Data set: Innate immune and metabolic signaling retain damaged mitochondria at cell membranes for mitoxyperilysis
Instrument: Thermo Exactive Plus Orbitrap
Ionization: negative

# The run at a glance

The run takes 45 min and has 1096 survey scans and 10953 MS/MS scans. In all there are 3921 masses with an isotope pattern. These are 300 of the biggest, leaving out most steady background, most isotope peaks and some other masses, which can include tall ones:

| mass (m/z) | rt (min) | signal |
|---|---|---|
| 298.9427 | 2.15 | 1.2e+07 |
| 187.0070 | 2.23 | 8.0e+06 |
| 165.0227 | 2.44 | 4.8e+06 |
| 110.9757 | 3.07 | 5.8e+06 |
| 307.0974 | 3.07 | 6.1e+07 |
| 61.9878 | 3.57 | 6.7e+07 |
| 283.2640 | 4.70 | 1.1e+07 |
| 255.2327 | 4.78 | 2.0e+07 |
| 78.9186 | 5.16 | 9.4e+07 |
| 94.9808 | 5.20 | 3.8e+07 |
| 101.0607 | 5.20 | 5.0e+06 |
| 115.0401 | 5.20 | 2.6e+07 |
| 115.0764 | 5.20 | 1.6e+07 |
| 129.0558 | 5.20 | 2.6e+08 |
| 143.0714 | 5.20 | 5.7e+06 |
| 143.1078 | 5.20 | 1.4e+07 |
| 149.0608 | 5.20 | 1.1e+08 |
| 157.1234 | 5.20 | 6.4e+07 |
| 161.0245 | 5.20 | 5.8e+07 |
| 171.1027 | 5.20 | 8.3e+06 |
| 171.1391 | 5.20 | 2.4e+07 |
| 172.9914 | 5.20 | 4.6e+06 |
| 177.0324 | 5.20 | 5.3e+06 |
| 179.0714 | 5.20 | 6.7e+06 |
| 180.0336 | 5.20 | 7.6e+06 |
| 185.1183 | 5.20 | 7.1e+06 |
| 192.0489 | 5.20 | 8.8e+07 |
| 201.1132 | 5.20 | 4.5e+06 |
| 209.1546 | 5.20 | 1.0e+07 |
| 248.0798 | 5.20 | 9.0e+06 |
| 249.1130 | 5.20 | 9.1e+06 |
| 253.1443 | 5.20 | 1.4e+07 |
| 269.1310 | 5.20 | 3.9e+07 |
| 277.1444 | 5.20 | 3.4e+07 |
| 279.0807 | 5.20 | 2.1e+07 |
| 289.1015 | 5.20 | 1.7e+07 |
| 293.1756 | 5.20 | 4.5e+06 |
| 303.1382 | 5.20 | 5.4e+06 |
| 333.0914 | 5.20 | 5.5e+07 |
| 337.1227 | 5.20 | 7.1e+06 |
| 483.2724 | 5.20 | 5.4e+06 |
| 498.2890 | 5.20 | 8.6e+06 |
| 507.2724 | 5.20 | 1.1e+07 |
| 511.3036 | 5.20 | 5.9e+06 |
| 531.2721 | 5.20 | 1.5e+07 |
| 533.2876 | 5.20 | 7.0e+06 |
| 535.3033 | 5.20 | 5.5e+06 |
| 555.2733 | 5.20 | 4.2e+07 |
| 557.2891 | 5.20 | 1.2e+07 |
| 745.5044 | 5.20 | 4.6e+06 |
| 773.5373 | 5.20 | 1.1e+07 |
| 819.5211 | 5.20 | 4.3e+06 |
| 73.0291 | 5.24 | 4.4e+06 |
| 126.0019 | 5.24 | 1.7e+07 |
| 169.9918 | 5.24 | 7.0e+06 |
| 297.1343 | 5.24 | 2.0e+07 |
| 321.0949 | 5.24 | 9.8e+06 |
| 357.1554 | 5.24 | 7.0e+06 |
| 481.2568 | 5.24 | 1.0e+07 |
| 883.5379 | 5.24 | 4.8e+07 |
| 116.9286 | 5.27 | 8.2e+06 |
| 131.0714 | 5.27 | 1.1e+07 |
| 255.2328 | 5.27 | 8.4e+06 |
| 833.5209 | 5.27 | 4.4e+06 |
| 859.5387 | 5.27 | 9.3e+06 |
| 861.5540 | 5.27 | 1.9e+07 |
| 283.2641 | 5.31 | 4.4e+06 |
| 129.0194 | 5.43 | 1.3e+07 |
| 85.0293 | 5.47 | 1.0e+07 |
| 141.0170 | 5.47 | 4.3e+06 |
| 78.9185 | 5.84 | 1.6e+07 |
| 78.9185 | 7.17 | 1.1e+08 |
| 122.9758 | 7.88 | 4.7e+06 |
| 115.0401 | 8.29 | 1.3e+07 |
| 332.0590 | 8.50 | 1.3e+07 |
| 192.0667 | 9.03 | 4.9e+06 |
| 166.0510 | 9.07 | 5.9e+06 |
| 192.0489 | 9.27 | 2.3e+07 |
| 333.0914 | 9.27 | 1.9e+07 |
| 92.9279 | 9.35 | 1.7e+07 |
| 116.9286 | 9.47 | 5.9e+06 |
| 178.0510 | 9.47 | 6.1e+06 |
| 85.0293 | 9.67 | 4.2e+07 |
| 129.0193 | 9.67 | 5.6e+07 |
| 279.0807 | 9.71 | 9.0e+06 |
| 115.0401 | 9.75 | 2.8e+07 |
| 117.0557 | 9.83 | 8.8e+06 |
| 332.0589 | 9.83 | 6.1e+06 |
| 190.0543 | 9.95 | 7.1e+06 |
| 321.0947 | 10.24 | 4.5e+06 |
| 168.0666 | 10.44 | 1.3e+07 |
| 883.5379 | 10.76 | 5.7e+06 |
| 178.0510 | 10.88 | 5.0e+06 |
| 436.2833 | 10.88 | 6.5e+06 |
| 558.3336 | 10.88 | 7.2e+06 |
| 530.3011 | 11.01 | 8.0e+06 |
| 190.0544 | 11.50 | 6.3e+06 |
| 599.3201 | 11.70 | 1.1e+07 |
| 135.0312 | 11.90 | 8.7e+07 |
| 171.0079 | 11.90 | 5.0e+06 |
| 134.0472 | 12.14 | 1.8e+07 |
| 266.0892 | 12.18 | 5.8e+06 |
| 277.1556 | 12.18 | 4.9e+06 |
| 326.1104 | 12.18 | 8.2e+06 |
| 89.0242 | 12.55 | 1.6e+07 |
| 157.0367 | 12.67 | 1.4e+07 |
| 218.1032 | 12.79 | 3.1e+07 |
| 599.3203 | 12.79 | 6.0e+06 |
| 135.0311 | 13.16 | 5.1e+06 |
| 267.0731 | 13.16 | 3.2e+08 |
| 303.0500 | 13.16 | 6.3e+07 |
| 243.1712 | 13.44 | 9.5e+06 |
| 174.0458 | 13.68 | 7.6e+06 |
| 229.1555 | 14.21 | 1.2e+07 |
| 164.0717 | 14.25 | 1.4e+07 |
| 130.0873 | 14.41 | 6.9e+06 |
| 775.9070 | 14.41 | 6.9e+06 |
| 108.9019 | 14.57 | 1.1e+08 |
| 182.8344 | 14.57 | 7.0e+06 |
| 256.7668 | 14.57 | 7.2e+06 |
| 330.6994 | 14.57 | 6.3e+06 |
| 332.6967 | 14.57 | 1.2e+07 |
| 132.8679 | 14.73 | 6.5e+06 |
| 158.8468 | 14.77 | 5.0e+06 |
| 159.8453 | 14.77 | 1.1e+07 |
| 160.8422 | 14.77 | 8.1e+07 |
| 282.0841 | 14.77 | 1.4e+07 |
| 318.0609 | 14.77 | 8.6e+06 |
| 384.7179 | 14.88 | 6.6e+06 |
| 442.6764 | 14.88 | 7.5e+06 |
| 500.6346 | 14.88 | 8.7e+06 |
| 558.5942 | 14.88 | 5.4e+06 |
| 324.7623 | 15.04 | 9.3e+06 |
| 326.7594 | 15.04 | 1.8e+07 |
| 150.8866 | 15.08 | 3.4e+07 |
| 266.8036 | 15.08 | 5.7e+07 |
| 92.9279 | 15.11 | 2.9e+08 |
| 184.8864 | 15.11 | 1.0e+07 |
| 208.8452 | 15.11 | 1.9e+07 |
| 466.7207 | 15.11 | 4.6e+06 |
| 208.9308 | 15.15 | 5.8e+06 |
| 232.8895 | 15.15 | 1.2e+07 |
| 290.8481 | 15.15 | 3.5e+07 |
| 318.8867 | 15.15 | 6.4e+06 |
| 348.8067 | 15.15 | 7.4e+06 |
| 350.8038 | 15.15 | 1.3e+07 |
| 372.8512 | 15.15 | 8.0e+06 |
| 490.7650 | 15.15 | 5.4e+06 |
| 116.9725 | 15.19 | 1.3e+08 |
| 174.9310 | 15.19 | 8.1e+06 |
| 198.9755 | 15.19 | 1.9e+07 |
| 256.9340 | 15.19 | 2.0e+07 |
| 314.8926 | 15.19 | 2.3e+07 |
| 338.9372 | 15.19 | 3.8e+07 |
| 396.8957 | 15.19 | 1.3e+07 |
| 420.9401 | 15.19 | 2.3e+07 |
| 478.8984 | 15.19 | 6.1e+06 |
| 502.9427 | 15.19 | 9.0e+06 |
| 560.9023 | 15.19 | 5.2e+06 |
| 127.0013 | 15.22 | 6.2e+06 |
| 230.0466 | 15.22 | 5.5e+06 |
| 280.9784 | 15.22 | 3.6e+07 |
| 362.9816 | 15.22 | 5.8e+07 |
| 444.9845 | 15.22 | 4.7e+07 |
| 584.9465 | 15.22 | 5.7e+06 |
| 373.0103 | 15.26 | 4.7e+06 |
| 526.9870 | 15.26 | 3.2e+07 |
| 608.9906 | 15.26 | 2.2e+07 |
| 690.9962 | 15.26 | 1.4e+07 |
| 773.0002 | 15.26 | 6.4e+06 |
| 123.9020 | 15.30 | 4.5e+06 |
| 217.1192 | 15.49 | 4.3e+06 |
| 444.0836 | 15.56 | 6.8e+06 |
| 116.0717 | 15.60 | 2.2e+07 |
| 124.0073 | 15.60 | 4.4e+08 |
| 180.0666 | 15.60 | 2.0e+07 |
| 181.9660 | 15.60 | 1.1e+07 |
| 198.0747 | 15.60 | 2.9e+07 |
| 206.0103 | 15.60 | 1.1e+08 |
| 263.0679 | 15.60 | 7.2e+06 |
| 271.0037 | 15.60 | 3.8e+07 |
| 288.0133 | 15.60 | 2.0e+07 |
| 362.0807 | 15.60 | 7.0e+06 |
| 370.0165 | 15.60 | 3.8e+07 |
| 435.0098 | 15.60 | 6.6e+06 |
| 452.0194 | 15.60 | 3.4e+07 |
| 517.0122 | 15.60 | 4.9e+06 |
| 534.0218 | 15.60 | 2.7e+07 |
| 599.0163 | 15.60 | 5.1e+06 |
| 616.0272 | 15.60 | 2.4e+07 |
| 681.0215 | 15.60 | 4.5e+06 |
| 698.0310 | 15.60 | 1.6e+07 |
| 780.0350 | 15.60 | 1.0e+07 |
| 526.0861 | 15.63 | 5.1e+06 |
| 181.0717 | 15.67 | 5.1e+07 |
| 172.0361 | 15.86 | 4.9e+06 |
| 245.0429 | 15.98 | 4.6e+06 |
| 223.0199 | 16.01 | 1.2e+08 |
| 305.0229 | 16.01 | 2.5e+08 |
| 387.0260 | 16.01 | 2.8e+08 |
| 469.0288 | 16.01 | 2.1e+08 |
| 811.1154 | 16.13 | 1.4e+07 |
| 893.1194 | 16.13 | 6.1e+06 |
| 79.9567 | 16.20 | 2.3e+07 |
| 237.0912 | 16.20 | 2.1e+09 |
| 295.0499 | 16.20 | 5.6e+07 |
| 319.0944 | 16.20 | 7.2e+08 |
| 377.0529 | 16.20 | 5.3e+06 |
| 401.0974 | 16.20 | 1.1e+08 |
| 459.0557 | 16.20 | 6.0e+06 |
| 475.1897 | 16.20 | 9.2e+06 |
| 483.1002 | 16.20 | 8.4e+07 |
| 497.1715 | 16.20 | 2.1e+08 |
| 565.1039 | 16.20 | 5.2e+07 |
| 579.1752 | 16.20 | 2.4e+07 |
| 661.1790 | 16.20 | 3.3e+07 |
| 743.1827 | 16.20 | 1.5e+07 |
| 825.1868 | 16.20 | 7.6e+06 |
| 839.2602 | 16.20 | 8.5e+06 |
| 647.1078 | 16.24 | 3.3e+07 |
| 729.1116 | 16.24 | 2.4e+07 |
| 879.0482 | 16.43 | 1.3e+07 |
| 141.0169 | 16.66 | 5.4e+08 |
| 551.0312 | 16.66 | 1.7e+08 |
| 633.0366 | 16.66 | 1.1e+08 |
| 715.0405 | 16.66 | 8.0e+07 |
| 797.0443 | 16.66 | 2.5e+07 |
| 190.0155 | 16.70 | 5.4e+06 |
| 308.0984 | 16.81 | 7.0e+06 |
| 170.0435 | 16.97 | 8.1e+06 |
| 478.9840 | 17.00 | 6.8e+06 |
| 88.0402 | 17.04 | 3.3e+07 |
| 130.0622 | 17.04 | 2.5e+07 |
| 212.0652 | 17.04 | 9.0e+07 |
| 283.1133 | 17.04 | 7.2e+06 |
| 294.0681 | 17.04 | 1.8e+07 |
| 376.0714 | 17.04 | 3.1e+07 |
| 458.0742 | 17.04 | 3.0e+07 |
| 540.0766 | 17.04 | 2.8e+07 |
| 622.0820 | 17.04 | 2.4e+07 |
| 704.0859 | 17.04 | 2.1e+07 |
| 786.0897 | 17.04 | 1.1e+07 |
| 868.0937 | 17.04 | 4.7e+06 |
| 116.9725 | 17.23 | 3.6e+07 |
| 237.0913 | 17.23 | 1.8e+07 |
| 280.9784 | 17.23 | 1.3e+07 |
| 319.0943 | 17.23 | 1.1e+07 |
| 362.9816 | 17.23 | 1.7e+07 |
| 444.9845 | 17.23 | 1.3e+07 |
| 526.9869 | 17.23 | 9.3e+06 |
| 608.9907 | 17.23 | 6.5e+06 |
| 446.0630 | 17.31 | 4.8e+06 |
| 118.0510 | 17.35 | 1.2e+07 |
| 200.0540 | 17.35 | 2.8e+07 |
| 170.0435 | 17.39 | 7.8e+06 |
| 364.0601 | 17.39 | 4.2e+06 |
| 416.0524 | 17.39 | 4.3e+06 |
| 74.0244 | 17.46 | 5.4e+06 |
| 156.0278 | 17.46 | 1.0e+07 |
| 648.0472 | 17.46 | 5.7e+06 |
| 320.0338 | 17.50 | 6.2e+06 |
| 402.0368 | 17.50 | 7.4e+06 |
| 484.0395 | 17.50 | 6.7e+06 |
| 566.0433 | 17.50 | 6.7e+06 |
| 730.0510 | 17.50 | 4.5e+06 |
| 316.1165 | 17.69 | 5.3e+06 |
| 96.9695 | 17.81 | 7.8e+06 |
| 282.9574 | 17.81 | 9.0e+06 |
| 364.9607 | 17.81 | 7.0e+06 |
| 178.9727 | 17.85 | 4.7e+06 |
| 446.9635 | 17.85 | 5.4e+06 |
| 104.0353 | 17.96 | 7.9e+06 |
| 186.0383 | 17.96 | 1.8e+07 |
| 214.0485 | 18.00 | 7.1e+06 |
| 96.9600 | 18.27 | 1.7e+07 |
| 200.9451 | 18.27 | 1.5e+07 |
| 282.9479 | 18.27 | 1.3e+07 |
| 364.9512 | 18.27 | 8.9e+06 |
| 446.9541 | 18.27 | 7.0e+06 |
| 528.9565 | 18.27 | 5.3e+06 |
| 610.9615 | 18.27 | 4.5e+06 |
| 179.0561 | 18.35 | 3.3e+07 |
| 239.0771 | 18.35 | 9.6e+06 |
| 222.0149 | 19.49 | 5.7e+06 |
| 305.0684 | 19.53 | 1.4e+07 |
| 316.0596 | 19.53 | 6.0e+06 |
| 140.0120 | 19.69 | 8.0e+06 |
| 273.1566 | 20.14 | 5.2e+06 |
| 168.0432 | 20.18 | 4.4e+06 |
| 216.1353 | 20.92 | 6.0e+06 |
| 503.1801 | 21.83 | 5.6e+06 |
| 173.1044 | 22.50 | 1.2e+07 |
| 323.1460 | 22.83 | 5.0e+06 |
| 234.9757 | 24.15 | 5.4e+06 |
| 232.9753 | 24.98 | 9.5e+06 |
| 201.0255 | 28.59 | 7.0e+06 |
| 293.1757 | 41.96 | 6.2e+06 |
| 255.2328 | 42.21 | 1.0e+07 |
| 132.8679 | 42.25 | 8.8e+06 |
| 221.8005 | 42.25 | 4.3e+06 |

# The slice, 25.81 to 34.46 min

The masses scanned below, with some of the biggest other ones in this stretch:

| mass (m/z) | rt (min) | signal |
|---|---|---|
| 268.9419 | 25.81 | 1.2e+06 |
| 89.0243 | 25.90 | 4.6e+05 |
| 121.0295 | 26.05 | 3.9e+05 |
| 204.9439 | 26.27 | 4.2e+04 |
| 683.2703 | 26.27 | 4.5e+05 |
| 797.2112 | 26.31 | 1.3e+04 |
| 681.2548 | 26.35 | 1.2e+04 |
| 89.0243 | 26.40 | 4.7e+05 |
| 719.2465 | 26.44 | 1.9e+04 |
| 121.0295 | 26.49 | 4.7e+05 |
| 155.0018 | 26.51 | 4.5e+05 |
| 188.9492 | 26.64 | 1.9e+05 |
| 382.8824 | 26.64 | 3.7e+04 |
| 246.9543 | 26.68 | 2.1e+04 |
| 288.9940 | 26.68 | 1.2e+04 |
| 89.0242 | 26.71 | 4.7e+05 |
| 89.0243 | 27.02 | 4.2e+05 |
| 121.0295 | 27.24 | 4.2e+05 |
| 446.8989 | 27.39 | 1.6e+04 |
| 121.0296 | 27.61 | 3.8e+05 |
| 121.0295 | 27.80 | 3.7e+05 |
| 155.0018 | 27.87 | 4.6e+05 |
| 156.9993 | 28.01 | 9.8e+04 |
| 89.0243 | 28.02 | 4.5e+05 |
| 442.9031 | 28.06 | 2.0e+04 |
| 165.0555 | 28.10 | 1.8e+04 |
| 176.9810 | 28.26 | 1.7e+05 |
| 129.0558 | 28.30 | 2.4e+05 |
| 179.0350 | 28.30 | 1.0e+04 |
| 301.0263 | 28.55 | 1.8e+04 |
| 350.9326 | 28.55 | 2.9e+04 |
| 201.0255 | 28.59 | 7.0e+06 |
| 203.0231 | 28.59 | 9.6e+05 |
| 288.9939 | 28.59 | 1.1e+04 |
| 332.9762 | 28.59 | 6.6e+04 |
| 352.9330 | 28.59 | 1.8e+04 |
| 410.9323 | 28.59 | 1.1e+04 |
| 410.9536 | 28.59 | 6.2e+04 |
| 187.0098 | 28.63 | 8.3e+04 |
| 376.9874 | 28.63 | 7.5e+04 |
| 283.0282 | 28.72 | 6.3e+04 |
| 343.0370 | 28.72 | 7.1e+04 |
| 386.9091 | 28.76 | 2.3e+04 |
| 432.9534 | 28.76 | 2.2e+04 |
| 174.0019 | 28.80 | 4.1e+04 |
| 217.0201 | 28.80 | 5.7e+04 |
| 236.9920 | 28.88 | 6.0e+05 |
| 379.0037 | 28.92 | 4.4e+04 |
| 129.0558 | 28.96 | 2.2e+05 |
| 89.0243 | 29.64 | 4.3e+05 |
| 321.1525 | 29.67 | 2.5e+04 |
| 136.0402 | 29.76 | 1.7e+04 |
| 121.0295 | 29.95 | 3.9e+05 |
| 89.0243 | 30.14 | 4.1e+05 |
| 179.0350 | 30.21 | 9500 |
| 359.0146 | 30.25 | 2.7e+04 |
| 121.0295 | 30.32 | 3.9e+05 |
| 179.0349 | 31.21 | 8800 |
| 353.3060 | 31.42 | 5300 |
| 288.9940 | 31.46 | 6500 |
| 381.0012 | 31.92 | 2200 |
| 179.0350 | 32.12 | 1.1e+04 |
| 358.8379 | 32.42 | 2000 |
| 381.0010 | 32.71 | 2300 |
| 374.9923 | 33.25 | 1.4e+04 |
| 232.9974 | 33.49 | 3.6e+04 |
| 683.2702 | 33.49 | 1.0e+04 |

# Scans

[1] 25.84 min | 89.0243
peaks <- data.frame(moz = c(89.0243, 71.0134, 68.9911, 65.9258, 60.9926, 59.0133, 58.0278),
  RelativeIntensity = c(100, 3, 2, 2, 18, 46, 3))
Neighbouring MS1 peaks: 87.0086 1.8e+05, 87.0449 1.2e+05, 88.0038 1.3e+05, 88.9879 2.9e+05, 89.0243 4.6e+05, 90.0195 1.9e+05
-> Likely formula C3H6O3 ([M-H]-, ion C3H5O3-). (p = 0.89).
Possible structures for C3H6O3 [M-H]- (probability): 3-hydroxypropionic acid, O=C(O)CCO, p=0.49 | Dihydroxyacetone, O=C(CO)CO, p=0.14 | oxetane-2,2-diol, OC1(O)CCO1, p=0.03 | other, p=0.34
Annotated peaks: 59.0133 = C2H3O2- (CH2O lost) | 60.9926 = CHO3- (C2H4 lost) | 71.0134 = C3H3O2- (H2O lost) | 89.0243 = C3H5O3- precursor

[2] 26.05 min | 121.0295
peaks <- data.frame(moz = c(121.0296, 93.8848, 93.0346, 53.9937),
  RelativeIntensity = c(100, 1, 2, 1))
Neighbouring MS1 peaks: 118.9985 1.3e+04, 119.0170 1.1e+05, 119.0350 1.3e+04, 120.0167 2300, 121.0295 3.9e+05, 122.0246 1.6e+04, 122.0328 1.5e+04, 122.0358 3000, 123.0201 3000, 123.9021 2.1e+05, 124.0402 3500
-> Likely formula C7H6O2 ([M-H]-, ion C7H5O2-). (p = 0.94).
Possible structures for C7H6O2 [M-H]- (probability): 3-Hydroxybenzaldehyde, O=Cc1cccc(O)c1, p=0.34 | 2-hydroxy-4-methylidenecyclohexa-2,5-dien-1-one, C=C1C=CC(=O)C(O)=C1, p=0.05 | 2-Hydroxybenzaldehyde, O=Cc1ccccc1O, p=0.04 | other, p=0.57
Annotated peaks: 93.0346 = C6H5O- (CO lost) | 121.0296 = C7H5O2- precursor

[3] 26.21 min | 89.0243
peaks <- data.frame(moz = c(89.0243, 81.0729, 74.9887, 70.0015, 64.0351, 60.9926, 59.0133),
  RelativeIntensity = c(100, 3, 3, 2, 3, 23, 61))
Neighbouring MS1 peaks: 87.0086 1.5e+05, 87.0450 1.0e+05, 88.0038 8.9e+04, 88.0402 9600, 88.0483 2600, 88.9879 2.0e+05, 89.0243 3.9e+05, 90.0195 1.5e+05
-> Likely formula C3H6O3 ([M-H]-, ion C3H5O3-). (p = 0.86).
Possible structures for C3H6O3 [M-H]- (probability): 2-methyloxirane-2,3-diol, CC1(O)OC1O, p=0.12 | 3-hydroxypropionic acid, O=C(O)CCO, p=0.10 | Methoxyacetic acid, COCC(=O)O, p=0.09 | prop-1-ene-1,1,3-triol, OCC=C(O)O (in silico), p=0.03 | other, p=0.66
Annotated peaks: 59.0133 = C2H3O2- (CH2O lost) | 60.9926 = CHO3- (C2H4 lost) | 89.0243 = C3H5O3- precursor

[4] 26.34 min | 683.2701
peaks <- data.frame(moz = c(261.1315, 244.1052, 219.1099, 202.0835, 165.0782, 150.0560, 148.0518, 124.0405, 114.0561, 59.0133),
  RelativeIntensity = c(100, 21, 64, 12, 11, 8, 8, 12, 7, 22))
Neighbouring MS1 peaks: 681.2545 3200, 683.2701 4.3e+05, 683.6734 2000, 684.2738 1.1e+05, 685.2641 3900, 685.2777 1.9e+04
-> Low-mass fragments fit 124.0405 C6H6NO2-, 114.0561 C5H8NO2-, 59.0133 C2H3O2-. Formula: undetermined. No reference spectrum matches.

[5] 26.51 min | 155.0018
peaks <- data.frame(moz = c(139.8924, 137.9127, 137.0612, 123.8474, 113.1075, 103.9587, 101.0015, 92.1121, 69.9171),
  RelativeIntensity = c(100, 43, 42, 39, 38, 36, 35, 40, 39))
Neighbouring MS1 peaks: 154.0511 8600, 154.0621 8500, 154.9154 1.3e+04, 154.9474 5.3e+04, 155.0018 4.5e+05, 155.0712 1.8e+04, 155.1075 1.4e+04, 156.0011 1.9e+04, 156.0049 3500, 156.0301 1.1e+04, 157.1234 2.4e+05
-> Likely inorganic or metal-containing ion. A better scan would help confirm this. (p = 0.78)

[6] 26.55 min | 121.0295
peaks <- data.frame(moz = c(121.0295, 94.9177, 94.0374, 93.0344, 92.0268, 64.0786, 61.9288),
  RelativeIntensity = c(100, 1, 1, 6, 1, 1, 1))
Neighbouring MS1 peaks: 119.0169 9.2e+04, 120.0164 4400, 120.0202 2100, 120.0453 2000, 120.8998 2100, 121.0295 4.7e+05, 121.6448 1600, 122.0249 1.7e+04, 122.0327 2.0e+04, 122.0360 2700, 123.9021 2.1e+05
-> Likely formula C7H6O2 ([M-H]-, ion C7H5O2-). (p = 0.95).
Possible structures for C7H6O2 [M-H]- (probability): 2-hydroxy-4-methylidenecyclohexa-2,5-dien-1-one, C=C1C=CC(=O)C(O)=C1, p=0.11 | 3-Hydroxybenzaldehyde, O=Cc1cccc(O)c1, p=0.10 | 4-hydroxybenzaldehyde, O=Cc1ccc(O)cc1, p=0.05 | other, p=0.74
Annotated peaks: 92.0268 = C6H4O-• | 93.0344 = C6H5O- (CO lost) | 121.0295 = C7H5O2- precursor

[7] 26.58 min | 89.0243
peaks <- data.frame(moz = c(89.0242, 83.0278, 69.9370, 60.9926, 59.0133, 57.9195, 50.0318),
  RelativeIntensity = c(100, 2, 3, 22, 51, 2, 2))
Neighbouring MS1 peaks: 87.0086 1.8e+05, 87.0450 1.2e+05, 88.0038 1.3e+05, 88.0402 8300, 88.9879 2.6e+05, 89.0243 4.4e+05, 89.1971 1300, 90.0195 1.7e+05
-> Ion formula probably C3H5O3-. (p = 0.73).
Possible structures for C3H6O3 [M-H]- (probability): 3-hydroxypropionic acid, O=C(O)CCO, p=0.10 | oxetane-2,2-diol, OC1(O)CCO1, p=0.07 | Methoxyacetic acid, COCC(=O)O, p=0.04 | 3-(hydroxymethyl)oxiran-2-ol, OCC1OC1O, p=0.03 | 2-methyloxirane-2,3-diol, CC1(O)OC1O, p=0.03 | other, p=0.73
Annotated peaks: 59.0133 = C2H3O2- (CH2O lost) | 60.9926 = CHO3- (C2H4 lost) | 89.0242 = C3H5O3- precursor

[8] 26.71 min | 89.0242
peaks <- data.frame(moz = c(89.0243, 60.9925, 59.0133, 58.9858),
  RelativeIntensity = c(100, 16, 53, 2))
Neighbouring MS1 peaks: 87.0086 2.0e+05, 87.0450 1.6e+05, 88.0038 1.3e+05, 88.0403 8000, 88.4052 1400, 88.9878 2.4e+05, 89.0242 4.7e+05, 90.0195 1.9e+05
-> Likely formula C3H6O3 ([M-H]-, ion C3H5O3-). (p = 0.90).
Annotated peaks: 59.0133 = C2H3O2- (CH2O lost) | 60.9925 = CHO3- (C2H4 lost) | 89.0243 = C3H5O3- precursor

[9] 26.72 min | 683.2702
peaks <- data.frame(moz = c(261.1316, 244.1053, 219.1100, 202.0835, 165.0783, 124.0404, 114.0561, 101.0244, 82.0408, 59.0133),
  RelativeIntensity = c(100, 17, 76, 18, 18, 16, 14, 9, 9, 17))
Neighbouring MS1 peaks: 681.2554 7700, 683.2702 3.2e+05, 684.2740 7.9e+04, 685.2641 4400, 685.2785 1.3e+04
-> Low-mass fragments fit 124.0404 C6H6NO2-, 114.0561 C5H8NO2-, 101.0244 C4H5O3-, 82.0408 C3H4N3-, 59.0133 C2H3O2-. Formula: undetermined. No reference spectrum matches.

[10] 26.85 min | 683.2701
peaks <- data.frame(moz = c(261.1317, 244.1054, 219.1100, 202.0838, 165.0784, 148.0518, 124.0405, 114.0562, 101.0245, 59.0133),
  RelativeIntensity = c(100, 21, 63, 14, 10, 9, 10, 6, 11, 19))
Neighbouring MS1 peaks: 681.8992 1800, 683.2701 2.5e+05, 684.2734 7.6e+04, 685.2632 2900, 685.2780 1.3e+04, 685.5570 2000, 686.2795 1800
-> Low-mass fragments fit 124.0405 C6H6NO2-, 114.0562 C5H8NO2-, 101.0245 C4H5O3-, 59.0133 C2H3O2-. Formula: undetermined. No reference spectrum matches.

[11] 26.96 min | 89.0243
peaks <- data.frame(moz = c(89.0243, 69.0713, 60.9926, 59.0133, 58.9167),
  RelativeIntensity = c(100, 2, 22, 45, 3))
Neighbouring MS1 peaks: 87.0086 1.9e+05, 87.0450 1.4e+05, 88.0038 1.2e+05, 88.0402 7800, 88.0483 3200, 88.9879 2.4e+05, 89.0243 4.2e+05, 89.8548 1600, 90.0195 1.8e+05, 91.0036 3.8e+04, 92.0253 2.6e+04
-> Likely formula C3H6O3 ([M-H]-, ion C3H5O3-). (p = 0.80).
Possible structures for C3H6O3 [M-H]- (probability): 3-hydroxypropionic acid, O=C(O)CCO, p=0.07 | oxetane-2,2-diol, OC1(O)CCO1, p=0.07 | 2-methyloxirane-2,3-diol, CC1(O)OC1O, p=0.07 | oxetane-2,4-diol, OC1CC(O)O1, p=0.07 | 2-(hydroxymethyl)oxiran-2-ol, OCC1(O)CO1, p=0.06 | other, p=0.66
Annotated peaks: 59.0133 = C2H3O2- (CH2O lost) | 60.9926 = CHO3- (C2H4 lost) | 89.0243 = C3H5O3- precursor

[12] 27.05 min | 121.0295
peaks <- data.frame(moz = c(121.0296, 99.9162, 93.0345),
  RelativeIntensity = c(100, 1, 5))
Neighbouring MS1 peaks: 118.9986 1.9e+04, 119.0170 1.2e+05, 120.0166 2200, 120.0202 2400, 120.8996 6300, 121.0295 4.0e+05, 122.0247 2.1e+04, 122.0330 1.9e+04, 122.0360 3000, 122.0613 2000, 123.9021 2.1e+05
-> Likely formula C7H6O2 ([M-H]-, ion C7H5O2-). A better scan would help confirm this. (p = 0.89).
Possible structures for C7H6O2 [M-H]- (probability): 3-Hydroxybenzaldehyde, O=Cc1cccc(O)c1, p=0.27 | 2-hydroxy-4-methylidenecyclohexa-2,5-dien-1-one, C=C1C=CC(=O)C(O)=C1, p=0.07 | 2-Hydroxybenzaldehyde, O=Cc1ccccc1O, p=0.04 | other, p=0.62
Annotated peaks: 93.0345 = C6H5O- (CO lost) | 121.0296 = C7H5O2- precursor

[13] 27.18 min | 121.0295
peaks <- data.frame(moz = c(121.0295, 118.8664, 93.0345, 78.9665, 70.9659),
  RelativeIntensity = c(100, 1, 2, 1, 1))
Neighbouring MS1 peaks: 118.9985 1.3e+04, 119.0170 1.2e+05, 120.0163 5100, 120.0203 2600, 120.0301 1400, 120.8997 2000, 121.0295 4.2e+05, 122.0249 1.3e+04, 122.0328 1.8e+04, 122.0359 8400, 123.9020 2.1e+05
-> Likely formula C7H6O2 ([M-H]-, ion C7H5O2-).

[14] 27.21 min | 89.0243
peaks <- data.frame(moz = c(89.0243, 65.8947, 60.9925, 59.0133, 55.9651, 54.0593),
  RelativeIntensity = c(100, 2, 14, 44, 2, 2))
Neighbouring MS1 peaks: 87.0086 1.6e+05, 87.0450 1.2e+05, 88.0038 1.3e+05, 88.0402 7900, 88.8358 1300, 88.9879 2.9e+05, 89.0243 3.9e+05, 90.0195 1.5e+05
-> Likely formula C3H6O3 ([M-H]-, ion C3H5O3-). (p = 0.82).
Possible structures for C3H6O3 [M-H]- (probability): 3-hydroxypropionic acid, O=C(O)CCO, p=0.14 | oxetane-2,2-diol, OC1(O)CCO1, p=0.13 | Methoxyacetic acid, COCC(=O)O, p=0.07 | 2-methyloxirane-2,3-diol, CC1(O)OC1O, p=0.06 | 2-(hydroxymethyl)oxiran-2-ol, OCC1(O)CO1, p=0.06 | other, p=0.54
Annotated peaks: 59.0133 = C2H3O2- (CH2O lost) | 60.9925 = CHO3- (C2H4 lost) | 89.0243 = C3H5O3- precursor

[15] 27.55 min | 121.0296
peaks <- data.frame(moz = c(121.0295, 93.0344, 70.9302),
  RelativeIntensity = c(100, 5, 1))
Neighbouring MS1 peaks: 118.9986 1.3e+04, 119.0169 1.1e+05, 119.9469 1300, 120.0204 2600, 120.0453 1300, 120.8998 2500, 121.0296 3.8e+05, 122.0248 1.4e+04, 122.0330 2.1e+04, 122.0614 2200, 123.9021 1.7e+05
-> Likely formula C7H6O2 ([M-H]-, ion C7H5O2-). A better scan would help confirm this. (p = 0.89).
Possible structures for C7H6O2 [M-H]- (probability): 3-Hydroxybenzaldehyde, O=Cc1cccc(O)c1, p=0.29 | 2-hydroxy-4-methylidenecyclohexa-2,5-dien-1-one, C=C1C=CC(=O)C(O)=C1, p=0.06 | 2-Hydroxybenzaldehyde, O=Cc1ccccc1O, p=0.04 | other, p=0.61
Annotated peaks: 93.0344 = C6H5O- (CO lost) | 121.0295 = C7H5O2- precursor

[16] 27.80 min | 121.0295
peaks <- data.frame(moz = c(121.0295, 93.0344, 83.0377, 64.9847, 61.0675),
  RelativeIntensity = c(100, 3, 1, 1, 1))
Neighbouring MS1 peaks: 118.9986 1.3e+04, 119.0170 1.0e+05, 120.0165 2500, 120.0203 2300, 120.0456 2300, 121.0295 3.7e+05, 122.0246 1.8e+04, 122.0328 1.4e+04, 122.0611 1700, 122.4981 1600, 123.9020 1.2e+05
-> Likely formula C7H6O2 ([M-H]-, ion C7H5O2-).

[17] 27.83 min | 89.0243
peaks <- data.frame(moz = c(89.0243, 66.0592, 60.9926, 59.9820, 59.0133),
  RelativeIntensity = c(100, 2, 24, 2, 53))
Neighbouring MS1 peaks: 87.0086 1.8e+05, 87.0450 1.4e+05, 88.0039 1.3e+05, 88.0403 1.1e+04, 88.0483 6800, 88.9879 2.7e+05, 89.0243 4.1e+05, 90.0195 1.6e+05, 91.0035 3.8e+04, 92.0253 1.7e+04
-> Likely formula C3H6O3 ([M-H]-, ion C3H5O3-). (p = 0.89).
Possible structures for C3H6O3 [M-H]- (probability): 2-methyloxirane-2,3-diol, CC1(O)OC1O, p=0.21 | oxetane-2,2-diol, OC1(O)CCO1, p=0.09 | Methoxyacetic acid, COCC(=O)O, p=0.08 | Glyceraldehyde, O=CC(O)CO, p=0.07 | other, p=0.55
Annotated peaks: 59.0133 = C2H3O2- (CH2O lost) | 60.9926 = CHO3- (C2H4 lost) | 89.0243 = C3H5O3- precursor

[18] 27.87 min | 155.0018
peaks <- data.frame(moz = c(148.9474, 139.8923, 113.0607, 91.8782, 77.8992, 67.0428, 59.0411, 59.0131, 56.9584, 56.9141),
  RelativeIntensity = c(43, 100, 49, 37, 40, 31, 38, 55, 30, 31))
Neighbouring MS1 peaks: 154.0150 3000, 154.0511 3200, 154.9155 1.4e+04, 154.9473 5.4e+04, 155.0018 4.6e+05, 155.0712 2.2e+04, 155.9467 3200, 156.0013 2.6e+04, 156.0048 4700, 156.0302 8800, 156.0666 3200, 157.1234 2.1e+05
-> Likely inorganic or metal-containing ion. (p = 0.65)

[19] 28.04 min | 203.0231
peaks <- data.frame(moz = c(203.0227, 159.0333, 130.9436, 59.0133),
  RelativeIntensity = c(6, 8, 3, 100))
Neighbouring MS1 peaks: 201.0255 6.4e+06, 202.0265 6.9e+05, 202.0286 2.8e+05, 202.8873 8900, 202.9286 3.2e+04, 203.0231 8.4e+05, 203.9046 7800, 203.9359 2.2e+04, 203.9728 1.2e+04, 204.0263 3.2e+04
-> Low-mass fragments fit 59.0133 C2H3O2-. Tentative formulas, best first: C6H8N2O4P-, score 0.31; C4H11O7S-, score 0.16. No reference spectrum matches.

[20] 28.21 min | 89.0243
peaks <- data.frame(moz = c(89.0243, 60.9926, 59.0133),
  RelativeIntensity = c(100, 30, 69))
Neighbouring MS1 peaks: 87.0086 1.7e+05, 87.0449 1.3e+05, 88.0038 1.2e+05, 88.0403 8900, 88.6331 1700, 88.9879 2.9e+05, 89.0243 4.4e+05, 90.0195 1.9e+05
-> Likely formula C3H6O3 ([M-H]-, ion C3H5O3-). (p = 0.89).
Possible structures for C3H6O3 [M-H]- (probability): 3-hydroxypropionic acid, O=C(O)CCO, p=0.49 | Dihydroxyacetone, O=C(CO)CO, p=0.14 | oxetane-2,2-diol, OC1(O)CCO1, p=0.03 | other, p=0.34
Annotated peaks: 59.0133 = C2H3O2- (CH2O lost) | 60.9926 = CHO3- (C2H4 lost) | 89.0243 = C3H5O3- precursor

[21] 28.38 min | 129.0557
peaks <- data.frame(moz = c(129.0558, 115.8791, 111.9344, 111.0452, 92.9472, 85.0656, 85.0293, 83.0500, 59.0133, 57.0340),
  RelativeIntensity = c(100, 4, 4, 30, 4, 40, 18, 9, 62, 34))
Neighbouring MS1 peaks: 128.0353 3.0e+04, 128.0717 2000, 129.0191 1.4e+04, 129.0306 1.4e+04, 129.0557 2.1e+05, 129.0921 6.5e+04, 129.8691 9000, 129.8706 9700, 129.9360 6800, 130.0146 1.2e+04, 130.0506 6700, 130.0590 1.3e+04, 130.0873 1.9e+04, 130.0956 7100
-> The ion is C6H9O3-. (p = 1.00).
Annotated peaks: 57.0340 = C3H5O- (C3H4O2 lost) | 59.0133 = C2H3O2- (C4H6O lost) | 83.0500 = C5H7O- (CH2O2 lost) | 85.0293 = C4H5O2- (C2H4O lost) | 85.0656 = C5H9O- (CO2 lost) | 111.0452 = C6H7O2- (H2O lost) | 129.0558 = C6H9O3- precursor

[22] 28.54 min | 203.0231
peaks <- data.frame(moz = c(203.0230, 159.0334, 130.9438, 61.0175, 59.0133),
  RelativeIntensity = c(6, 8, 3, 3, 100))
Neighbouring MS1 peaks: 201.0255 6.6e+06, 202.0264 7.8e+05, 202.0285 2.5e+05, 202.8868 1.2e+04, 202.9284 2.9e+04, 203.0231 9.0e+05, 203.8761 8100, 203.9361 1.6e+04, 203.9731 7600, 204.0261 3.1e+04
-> Low-mass fragments fit 59.0133 C2H3O2-. Tentative formulas, best first: C6H8N2O4P-, score 0.35; C4H11O7S-, score 0.15. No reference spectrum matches.

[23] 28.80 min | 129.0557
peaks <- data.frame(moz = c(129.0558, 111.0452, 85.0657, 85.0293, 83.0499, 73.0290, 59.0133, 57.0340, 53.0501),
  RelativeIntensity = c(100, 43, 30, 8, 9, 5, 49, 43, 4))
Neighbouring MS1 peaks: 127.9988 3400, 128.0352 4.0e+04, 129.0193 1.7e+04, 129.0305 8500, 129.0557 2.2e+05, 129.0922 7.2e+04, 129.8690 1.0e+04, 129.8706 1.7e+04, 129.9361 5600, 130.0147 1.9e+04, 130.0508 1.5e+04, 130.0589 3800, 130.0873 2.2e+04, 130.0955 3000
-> The ion is C6H9O3-. (p = 1.00).
Annotated peaks: 57.0340 = C3H5O- (C3H4O2 lost) | 59.0133 = C2H3O2- (C4H6O lost) | 73.0290 = C3H5O2- (C3H4O lost) | 83.0499 = C5H7O- (CH2O2 lost) | 85.0293 = C4H5O2- (C2H4O lost) | 85.0657 = C5H9O- (CO2 lost) | 111.0452 = C6H7O2- (H2O lost) | 129.0558 = C6H9O3- precursor

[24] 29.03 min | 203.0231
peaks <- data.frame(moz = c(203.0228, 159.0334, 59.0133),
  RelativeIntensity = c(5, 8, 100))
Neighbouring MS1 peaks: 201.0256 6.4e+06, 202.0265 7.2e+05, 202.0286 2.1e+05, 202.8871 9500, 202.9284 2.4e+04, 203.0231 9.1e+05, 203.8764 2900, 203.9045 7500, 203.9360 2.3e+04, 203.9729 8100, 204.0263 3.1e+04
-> Low-mass fragments fit 59.0133 C2H3O2-. Tentative formulas, best first: C6H8N2O4P-, score 0.31; C4H11O7S-, score 0.15. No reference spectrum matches.

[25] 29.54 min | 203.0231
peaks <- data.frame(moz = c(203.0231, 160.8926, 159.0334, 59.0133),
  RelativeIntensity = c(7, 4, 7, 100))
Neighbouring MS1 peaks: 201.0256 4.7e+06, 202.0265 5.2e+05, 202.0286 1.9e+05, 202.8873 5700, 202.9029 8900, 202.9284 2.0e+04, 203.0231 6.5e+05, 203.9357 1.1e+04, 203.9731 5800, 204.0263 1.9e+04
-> Low-mass fragments fit 59.0133 C2H3O2-. Tentative formulas, best first: C6H8N2O4P-, score 0.31; C4H11O7S-, score 0.15. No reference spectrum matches.

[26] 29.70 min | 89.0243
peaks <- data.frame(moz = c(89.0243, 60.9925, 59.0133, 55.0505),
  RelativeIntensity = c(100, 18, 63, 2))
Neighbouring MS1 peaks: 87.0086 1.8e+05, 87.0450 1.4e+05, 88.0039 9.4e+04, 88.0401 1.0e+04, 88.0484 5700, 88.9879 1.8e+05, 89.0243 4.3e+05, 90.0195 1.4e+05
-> Likely formula C3H6O3 ([M-H]-, ion C3H5O3-). (p = 0.90).
Annotated peaks: 59.0133 = C2H3O2- (CH2O lost) | 60.9925 = CHO3- (C2H4 lost) | 89.0243 = C3H5O3- precursor

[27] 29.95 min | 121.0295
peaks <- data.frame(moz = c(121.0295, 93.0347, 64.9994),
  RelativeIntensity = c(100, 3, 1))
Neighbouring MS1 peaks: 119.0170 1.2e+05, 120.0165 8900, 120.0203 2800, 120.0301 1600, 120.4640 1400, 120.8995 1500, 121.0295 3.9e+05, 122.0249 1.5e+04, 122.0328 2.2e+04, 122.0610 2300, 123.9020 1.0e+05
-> Likely formula C7H6O2 ([M-H]-, ion C7H5O2-). (p = 0.95).
Possible structures for C7H6O2 [M-H]- (probability): 3-Hydroxybenzaldehyde, O=Cc1cccc(O)c1, p=0.12 | 2-Hydroxybenzaldehyde, O=Cc1ccccc1O, p=0.05 | 2-hydroxy-4-methylidenecyclohexa-2,5-dien-1-one, C=C1C=CC(=O)C(O)=C1, p=0.05 | other, p=0.78
Annotated peaks: 93.0347 = C6H5O- (CO lost) | 121.0295 = C7H5O2- precursor

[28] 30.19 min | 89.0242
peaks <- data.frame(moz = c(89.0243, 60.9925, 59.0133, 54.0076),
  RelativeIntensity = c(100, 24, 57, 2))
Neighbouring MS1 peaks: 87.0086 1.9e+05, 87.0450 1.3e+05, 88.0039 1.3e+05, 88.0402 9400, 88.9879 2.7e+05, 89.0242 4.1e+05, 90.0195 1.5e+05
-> Ion formula probably C3H5O3-. (p = 0.89).
Annotated peaks: 59.0133 = C2H3O2- (CH2O lost) | 60.9925 = CHO3- (C2H4 lost) | 89.0243 = C3H5O3- precursor

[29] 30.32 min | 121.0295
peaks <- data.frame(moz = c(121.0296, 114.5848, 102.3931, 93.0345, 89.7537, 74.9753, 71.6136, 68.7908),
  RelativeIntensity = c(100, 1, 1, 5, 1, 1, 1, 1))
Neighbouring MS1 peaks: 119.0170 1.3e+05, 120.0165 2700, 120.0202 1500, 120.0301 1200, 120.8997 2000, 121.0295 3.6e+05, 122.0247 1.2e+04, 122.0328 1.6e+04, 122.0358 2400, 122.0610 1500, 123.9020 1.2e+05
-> The ion is C7H5O2-. A better scan would help confirm this.

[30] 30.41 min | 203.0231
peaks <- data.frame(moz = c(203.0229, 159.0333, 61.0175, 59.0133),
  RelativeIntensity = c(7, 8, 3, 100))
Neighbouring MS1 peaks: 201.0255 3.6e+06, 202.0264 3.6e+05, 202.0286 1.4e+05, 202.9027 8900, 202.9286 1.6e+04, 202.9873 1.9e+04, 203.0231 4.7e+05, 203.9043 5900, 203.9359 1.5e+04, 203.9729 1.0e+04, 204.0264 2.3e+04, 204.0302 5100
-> Low-mass fragments fit 59.0133 C2H3O2-. Tentative formulas, best first: C6H8N2O4P-, score 0.35; C4H11O7S-, score 0.17. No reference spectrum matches.

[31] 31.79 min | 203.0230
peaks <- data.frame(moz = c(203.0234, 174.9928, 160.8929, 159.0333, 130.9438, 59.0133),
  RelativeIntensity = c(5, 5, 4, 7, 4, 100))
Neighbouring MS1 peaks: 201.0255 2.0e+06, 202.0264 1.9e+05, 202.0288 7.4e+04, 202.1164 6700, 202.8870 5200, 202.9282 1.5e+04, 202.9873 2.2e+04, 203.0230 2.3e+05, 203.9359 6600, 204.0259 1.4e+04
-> Low-mass fragments fit 59.0133 C2H3O2-. Tentative formulas, best first: C7H8ClN2O3-, score 0.35. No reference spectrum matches.

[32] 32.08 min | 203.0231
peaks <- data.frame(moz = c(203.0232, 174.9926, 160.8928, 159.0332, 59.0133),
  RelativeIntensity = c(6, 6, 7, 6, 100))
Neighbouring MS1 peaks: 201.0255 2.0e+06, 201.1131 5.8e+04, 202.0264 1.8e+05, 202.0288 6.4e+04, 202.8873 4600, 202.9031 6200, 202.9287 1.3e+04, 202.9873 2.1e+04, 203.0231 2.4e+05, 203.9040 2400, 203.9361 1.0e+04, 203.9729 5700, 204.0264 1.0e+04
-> Low-mass fragments fit 59.0133 C2H3O2-. Tentative formulas, best first: C7H8ClN2O3-, score 0.31. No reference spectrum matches.

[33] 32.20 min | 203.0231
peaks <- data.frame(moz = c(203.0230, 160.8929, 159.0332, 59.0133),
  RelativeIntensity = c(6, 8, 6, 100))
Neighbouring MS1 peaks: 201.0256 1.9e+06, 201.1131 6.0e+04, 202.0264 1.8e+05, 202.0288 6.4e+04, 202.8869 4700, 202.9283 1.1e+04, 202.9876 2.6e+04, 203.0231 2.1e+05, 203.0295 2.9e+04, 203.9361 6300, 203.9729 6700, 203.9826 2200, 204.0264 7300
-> Low-mass fragments fit 59.0133 C2H3O2-. Tentative formulas, best first: C4H11O7S-, score 0.29; C6H8N2O4P-, score 0.23. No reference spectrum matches.

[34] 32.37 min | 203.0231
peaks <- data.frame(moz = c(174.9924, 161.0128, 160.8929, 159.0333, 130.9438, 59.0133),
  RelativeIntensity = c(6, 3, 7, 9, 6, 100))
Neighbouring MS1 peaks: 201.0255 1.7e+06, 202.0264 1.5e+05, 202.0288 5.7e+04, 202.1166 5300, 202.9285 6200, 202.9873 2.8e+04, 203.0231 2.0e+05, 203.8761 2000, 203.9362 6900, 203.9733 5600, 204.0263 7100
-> Low-mass fragments fit 59.0133 C2H3O2-. Tentative formulas, best first: C7H8ClN2O3-, score 0.35. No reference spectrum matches.

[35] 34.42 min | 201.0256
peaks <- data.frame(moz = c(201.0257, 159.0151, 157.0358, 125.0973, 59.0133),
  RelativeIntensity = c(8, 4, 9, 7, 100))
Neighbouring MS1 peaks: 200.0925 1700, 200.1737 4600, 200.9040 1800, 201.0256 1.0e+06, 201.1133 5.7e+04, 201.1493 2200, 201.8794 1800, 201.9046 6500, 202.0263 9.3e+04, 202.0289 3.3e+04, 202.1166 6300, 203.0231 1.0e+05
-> Tentative formulas, best first: C5H13O4S2-, score 0.13. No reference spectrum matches.

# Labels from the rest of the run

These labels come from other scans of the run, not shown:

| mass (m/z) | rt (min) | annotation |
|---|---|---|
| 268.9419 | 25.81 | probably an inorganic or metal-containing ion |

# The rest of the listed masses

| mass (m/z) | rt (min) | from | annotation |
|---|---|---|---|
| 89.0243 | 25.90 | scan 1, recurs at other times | probably C3H6O3 [M-H]- (perhaps background, or a peak's tail) |
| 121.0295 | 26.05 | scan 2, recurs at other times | probably C7H6O2 [M-H]- (perhaps background, or a peak's tail) |
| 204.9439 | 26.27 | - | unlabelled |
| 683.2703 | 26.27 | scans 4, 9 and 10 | unlabelled |
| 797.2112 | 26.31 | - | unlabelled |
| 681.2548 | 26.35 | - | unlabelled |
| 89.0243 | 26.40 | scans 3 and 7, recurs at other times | probably C3H6O3 [M-H]- (perhaps background, or a peak's tail) |
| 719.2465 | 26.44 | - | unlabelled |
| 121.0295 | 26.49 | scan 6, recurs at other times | probably C7H6O2 [M-H]- (perhaps background, or a peak's tail) |
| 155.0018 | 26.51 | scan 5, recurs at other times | probably an inorganic or metal-containing ion (perhaps background, or a peak's tail) |
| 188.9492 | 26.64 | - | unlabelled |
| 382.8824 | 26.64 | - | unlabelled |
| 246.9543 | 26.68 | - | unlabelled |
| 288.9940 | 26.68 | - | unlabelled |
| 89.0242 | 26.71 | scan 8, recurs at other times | probably C3H6O3 [M-H]- (perhaps background, or a peak's tail) |
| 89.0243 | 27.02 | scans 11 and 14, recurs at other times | probably C3H6O3 [M-H]- (perhaps background, or a peak's tail) |
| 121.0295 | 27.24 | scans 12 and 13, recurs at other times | probably C7H6O2 [M-H]- (perhaps background, or a peak's tail) |
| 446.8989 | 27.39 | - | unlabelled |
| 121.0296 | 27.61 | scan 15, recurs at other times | probably C7H6O2 [M-H]- (perhaps background, or a peak's tail) |
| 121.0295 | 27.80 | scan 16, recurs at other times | probably C7H6O2 [M-H]- (perhaps background, or a peak's tail) |
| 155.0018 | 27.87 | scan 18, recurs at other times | probably an inorganic or metal-containing ion (perhaps background, or a peak's tail) |
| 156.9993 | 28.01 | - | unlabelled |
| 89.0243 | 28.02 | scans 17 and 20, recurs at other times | probably C3H6O3 [M-H]- (perhaps background, or a peak's tail) |
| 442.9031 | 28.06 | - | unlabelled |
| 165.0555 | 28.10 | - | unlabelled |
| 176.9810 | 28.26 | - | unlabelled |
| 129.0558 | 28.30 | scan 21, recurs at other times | C6H9O3- (perhaps background, or a peak's tail) |
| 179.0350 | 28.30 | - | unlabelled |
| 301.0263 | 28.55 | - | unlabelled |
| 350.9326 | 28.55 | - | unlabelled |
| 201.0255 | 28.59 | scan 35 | unlabelled |
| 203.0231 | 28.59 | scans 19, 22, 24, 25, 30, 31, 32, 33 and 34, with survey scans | probably an isotope peak of 201.0255 |
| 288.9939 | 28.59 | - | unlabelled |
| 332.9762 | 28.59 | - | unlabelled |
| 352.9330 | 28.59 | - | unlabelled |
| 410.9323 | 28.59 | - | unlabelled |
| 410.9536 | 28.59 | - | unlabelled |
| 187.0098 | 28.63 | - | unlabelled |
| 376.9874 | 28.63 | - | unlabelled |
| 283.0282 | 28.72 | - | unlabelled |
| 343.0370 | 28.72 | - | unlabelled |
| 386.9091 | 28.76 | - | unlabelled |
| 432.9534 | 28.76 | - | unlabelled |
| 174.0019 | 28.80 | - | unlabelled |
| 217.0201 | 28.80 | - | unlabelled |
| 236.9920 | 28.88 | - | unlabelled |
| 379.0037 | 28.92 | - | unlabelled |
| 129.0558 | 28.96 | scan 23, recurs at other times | C6H9O3- (perhaps background, or a peak's tail) |
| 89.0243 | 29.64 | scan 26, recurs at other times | probably C3H6O3 [M-H]- (perhaps background, or a peak's tail) |
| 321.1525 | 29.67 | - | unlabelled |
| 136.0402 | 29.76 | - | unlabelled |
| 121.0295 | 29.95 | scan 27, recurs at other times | probably C7H6O2 [M-H]- (perhaps background, or a peak's tail) |
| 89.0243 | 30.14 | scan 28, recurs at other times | tentatively C3H5O3- (perhaps background, or a peak's tail) |
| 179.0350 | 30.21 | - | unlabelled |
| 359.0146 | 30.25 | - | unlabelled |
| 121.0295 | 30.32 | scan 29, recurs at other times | probably C7H5O2- (perhaps background, or a peak's tail) |
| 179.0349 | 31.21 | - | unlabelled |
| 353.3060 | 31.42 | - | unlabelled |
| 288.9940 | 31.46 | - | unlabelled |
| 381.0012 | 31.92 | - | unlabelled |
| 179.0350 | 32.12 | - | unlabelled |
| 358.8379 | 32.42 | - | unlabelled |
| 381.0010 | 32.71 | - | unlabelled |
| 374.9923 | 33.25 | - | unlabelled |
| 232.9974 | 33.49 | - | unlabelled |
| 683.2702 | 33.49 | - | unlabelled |